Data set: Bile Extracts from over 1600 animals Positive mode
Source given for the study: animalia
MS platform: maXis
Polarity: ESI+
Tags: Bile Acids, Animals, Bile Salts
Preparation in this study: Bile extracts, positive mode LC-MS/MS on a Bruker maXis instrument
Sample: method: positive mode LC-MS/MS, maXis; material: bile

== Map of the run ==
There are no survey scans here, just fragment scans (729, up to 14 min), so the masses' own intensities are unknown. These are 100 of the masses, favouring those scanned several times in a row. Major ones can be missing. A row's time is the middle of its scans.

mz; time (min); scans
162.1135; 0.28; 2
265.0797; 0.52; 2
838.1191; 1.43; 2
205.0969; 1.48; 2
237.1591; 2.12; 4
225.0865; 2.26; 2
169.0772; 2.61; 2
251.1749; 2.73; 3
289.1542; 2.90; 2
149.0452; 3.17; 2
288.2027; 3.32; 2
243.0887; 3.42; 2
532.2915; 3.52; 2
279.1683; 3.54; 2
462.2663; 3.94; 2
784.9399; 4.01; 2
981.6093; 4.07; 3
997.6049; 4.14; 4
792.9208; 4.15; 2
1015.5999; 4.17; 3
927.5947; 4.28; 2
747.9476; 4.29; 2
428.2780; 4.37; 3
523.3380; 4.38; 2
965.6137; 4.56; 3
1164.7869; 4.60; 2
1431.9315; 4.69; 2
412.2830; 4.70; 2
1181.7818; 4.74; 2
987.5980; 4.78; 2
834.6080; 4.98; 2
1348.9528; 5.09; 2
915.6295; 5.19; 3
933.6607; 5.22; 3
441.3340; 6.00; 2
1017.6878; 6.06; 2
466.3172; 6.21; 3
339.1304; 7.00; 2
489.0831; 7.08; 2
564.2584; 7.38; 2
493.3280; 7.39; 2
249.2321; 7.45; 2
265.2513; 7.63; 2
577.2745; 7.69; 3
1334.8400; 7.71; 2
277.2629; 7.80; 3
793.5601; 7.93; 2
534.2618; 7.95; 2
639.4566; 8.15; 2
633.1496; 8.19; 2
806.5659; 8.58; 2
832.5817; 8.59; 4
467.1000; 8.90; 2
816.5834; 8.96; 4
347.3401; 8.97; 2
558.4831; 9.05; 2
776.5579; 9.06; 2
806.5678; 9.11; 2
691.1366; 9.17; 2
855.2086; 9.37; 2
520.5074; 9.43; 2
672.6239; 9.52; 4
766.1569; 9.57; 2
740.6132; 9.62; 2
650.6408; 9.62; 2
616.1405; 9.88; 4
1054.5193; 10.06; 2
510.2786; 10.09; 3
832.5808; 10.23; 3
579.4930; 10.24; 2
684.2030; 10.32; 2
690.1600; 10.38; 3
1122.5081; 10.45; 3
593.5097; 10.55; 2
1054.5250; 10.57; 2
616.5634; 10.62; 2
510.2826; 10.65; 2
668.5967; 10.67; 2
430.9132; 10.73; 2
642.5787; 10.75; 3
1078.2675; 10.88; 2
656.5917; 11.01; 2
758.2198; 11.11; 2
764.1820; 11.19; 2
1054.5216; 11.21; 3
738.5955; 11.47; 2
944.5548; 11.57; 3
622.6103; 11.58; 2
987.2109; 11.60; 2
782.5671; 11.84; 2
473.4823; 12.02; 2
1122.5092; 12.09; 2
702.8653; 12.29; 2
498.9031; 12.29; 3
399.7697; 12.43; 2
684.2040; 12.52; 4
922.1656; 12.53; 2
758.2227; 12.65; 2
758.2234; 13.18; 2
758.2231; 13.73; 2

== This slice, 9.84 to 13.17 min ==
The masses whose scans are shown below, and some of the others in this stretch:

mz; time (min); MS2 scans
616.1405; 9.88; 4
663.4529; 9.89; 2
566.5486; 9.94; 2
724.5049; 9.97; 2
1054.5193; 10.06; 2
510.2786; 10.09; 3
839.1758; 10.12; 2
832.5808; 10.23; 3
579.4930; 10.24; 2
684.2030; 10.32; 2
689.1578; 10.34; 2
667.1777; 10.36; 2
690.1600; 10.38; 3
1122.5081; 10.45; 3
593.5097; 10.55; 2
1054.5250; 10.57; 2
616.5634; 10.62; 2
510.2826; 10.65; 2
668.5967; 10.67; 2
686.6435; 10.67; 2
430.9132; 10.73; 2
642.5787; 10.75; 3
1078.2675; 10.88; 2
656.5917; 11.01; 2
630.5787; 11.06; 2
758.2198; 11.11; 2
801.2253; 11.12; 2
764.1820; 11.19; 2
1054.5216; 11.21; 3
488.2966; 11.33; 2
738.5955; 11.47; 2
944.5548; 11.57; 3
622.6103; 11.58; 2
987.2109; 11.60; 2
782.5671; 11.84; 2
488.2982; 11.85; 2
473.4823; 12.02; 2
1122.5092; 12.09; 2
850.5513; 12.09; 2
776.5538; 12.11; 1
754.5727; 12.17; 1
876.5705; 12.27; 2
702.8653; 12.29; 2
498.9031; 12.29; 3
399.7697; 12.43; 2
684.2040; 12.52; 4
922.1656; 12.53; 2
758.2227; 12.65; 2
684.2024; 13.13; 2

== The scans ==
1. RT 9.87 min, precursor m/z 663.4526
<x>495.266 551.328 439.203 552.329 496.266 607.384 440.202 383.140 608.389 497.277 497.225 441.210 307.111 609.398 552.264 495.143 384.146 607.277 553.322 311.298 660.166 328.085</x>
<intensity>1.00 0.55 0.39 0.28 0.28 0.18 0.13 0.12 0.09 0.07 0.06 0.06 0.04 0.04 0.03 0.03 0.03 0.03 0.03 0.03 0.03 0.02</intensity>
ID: C42H63O4P, seen as [M+H]+. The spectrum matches Tris(2,4-di-tert-butylphenyl)phosphate, CC(C)(C)c1ccc(OP(=O)(Oc2ccc(C(C)(C)C)cc2C(C)(C)C)Oc2ccc(C(C)(C)C)cc2C(C)(C)C)c(C(C)(C)C)c1 (MSI level 2). Regioisomers cannot be ruled out by MS2. Belongs to Organic acids and derivatives > Organic phosphoric acids and derivatives.
Assigned peaks: 383.140 = C22H24O4P+ | 439.203 = C26H32O4P+ | 495.266 = C30H40O4P+ | 497.277 = C30H42O4P+ | 551.328 = C34H48O4P+

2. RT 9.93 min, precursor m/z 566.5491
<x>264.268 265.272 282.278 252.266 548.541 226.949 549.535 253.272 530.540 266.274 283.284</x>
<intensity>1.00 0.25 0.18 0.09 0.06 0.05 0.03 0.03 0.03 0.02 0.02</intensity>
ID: [M+H]+ of Cer 18:1;O2/18:0, C36H71NO3 (rule-based lipid annotation). Double-bond positions are not determined.
Assigned peaks: 252.266 = C17H34N+ | 264.268 = C18H34N+ | 282.278 = C18H36NO+ | 548.541 = C36H70NO2+

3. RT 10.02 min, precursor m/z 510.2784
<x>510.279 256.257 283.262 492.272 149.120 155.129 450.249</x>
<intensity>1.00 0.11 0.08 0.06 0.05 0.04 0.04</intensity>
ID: Level 4: C27H33F2N7O | [M+H]+.
Assigned peaks: 149.120 = C5H14FN4+ | 155.129 = C7H15N4+ | 450.249 = C26H30F2N5+ | 492.272 = C27H32F2N7+ | 510.279 = C27H34F2N7O+ (precursor)

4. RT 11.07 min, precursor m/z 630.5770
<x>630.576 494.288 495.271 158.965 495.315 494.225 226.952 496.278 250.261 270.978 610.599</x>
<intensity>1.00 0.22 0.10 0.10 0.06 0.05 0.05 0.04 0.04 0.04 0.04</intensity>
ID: Ion formula probably C39H77NNaO3+. A better scan would help confirm this.

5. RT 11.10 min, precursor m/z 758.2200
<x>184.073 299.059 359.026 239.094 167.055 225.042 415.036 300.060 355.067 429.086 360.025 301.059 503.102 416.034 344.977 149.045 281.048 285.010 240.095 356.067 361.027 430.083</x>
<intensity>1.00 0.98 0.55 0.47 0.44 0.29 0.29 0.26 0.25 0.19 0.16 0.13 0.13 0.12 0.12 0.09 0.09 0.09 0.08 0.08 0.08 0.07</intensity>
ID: Likely siloxane background ion. Estimated probability 0.95.

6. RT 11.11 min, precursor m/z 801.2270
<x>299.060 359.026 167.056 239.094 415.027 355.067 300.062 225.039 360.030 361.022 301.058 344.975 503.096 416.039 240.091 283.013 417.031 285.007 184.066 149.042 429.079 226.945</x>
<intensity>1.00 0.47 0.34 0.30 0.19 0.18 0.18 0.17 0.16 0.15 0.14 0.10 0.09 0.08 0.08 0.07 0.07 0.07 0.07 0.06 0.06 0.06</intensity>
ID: Likely siloxane background ion. Estimated probability 0.95.

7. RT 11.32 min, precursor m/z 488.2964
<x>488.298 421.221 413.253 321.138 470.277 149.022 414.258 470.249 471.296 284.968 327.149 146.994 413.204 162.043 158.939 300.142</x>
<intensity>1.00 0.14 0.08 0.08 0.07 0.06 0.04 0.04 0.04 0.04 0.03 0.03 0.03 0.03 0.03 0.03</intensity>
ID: Ion formula probably C26H43NNaO6+. A better scan would help confirm this.

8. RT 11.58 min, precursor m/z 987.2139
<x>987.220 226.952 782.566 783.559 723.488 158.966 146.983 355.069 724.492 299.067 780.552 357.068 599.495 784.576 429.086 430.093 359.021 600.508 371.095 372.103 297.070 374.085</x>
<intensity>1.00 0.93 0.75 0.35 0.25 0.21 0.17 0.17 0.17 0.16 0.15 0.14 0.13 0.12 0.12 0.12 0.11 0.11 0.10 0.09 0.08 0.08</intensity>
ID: Likely siloxane background ion. A better scan would help confirm this. Estimated probability 0.92.

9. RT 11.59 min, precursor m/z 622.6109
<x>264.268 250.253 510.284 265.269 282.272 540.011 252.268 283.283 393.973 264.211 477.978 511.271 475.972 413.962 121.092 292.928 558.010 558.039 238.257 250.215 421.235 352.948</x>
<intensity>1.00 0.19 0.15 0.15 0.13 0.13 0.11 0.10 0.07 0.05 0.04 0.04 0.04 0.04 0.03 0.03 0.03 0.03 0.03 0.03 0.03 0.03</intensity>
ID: Probably Cer 40:1;O2, C40H79NO3, as [M+H]+. Estimated probability 0.76.
Assigned peaks: 250.253 = C17H32N+ | 252.268 = C17H34N+ | 264.268 = C18H34N+

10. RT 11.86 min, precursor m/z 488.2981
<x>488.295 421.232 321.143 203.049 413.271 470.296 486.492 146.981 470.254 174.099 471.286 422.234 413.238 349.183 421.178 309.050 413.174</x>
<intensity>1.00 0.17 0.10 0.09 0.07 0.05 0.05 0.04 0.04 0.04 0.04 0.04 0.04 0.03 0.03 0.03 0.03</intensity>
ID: Ion formula probably C26H43NNaO6+. A better scan would help confirm this.

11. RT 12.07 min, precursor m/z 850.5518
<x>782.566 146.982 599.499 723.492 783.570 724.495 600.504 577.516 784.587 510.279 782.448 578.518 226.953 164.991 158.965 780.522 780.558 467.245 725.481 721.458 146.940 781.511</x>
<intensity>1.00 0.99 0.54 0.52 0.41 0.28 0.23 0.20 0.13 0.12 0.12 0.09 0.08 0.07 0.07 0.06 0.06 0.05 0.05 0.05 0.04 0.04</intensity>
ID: Ion formula probably C45H82NNaO10P+. Another ion of the same compound would help confirm this. Estimated probability 0.57.
Assigned peaks: 146.982 = C2H5NaO4P+ | 164.991 = C2H7NaO5P+

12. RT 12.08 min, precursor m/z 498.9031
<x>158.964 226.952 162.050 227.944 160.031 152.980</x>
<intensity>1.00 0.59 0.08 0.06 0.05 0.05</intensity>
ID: Likely salt cluster ion. Estimated probability 0.80.

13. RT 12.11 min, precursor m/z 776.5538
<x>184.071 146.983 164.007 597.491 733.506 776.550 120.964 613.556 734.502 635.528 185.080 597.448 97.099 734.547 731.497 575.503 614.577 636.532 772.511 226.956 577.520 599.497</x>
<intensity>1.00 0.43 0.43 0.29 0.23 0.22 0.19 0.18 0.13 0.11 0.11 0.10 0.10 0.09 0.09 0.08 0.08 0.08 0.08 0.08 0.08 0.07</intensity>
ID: Ion formula probably C45H79NO7P+. Another ion of the same compound would help confirm this. Estimated probability 0.60.
Assigned peaks: 146.983 = C4H4O4P+ | 184.071 = C5H15NO4P+ | 185.080 = C9H13O4+ | 575.503 = C37H67O4+ | 577.520 = C37H69O4+ | 613.556 = C41H73O3+ | 731.497 = C43H72O7P+ | 734.547 = C43H77NO6P+ | 776.550 = C45H79NO7P+ (precursor)

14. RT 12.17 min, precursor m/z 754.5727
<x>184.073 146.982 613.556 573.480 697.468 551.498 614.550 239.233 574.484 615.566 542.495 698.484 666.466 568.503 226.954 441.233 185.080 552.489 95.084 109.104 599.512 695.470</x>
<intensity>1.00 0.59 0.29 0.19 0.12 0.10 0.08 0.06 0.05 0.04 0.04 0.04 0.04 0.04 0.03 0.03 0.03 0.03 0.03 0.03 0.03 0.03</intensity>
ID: Neutral losses: C2H8NO4P to 613.556, C8H13NO5 to 551.498.

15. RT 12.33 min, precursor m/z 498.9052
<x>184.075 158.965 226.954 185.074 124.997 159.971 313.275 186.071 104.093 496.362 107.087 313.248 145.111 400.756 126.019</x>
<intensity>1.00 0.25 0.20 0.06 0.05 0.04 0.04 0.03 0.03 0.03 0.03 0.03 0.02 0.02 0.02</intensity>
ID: Likely salt cluster ion. A better scan would help confirm this. Estimated probability 0.73.

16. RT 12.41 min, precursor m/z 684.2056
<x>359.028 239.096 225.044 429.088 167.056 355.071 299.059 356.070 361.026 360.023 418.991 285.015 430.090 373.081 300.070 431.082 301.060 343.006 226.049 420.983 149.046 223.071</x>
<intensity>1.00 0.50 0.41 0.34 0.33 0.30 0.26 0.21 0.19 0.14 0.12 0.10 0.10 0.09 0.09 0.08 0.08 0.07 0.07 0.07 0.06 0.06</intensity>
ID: Likely siloxane background ion. Estimated probability 0.95.

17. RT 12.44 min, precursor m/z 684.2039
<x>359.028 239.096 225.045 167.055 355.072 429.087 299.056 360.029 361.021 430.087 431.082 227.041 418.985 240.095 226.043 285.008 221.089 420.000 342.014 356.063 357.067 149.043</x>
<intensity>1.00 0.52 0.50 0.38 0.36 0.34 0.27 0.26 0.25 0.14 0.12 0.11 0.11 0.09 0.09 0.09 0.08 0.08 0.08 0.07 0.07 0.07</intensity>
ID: Likely siloxane background ion. Estimated probability 0.95.

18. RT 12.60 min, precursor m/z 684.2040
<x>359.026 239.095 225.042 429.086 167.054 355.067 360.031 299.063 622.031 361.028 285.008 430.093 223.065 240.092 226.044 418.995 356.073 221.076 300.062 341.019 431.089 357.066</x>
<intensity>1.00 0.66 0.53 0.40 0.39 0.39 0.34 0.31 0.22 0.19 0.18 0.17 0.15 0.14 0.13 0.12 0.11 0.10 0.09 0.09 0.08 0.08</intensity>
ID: Likely siloxane background ion. Estimated probability 0.95.

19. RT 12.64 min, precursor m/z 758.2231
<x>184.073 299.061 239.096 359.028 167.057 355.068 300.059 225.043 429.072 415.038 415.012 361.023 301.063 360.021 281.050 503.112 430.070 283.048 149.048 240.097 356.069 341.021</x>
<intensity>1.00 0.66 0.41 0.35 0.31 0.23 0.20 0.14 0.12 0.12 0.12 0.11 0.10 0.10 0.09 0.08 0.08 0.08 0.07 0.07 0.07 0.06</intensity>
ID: Likely siloxane background ion. Estimated probability 0.95.

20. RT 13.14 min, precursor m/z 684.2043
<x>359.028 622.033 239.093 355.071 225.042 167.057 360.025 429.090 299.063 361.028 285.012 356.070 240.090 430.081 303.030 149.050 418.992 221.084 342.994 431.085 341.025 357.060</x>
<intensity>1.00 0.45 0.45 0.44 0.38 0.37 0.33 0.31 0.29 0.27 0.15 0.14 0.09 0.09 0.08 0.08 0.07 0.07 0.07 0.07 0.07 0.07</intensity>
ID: Likely siloxane background ion. Estimated probability 0.95.

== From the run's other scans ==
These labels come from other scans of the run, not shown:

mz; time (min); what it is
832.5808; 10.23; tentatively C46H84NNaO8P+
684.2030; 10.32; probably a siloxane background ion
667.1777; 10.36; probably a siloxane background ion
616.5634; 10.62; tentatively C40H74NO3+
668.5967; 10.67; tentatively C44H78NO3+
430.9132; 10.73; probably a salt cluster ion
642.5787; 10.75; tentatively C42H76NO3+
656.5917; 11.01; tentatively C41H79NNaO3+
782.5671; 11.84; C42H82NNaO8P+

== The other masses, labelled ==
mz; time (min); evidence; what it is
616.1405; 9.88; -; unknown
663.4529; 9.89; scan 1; putatively Tris(2,4-di-tert-butylphenyl)phosphate, C42H63O4P [M+H]+, usually a lab contaminant
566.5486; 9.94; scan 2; Cer 18:1;O2/18:0, C36H71NO3 [M+H]+
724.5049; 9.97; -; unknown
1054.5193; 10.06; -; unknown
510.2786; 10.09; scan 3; probably C27H33F2N7O [M+H]+
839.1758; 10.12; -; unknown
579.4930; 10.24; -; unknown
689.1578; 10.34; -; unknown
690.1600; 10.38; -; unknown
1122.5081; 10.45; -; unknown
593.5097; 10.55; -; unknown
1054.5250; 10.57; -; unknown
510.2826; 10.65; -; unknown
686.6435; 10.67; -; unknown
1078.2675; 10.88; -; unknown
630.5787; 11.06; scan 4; tentatively C39H77NNaO3+
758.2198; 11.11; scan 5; probably a siloxane background ion
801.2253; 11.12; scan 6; probably a siloxane background ion
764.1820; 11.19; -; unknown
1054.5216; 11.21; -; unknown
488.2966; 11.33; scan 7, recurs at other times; tentatively C26H43NNaO6+ (perhaps background, or a peak's tail)
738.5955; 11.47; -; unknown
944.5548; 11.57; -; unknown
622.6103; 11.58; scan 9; likely Cer 40:1;O2, C40H79NO3 [M+H]+
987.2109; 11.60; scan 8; probably a siloxane background ion
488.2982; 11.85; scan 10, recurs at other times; tentatively C26H43NNaO6+ (perhaps background, or a peak's tail)
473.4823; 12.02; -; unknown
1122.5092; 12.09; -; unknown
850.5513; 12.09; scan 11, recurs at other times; tentatively C45H82NNaO10P+ (perhaps background, or a peak's tail)
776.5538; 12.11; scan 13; tentatively C45H79NO7P+
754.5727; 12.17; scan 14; unknown
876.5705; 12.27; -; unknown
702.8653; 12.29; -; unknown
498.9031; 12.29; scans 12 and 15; probably a salt cluster ion
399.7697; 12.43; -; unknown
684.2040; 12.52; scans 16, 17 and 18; probably a siloxane background ion
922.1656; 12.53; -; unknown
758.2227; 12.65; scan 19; probably a siloxane background ion
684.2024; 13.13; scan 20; probably a siloxane background ion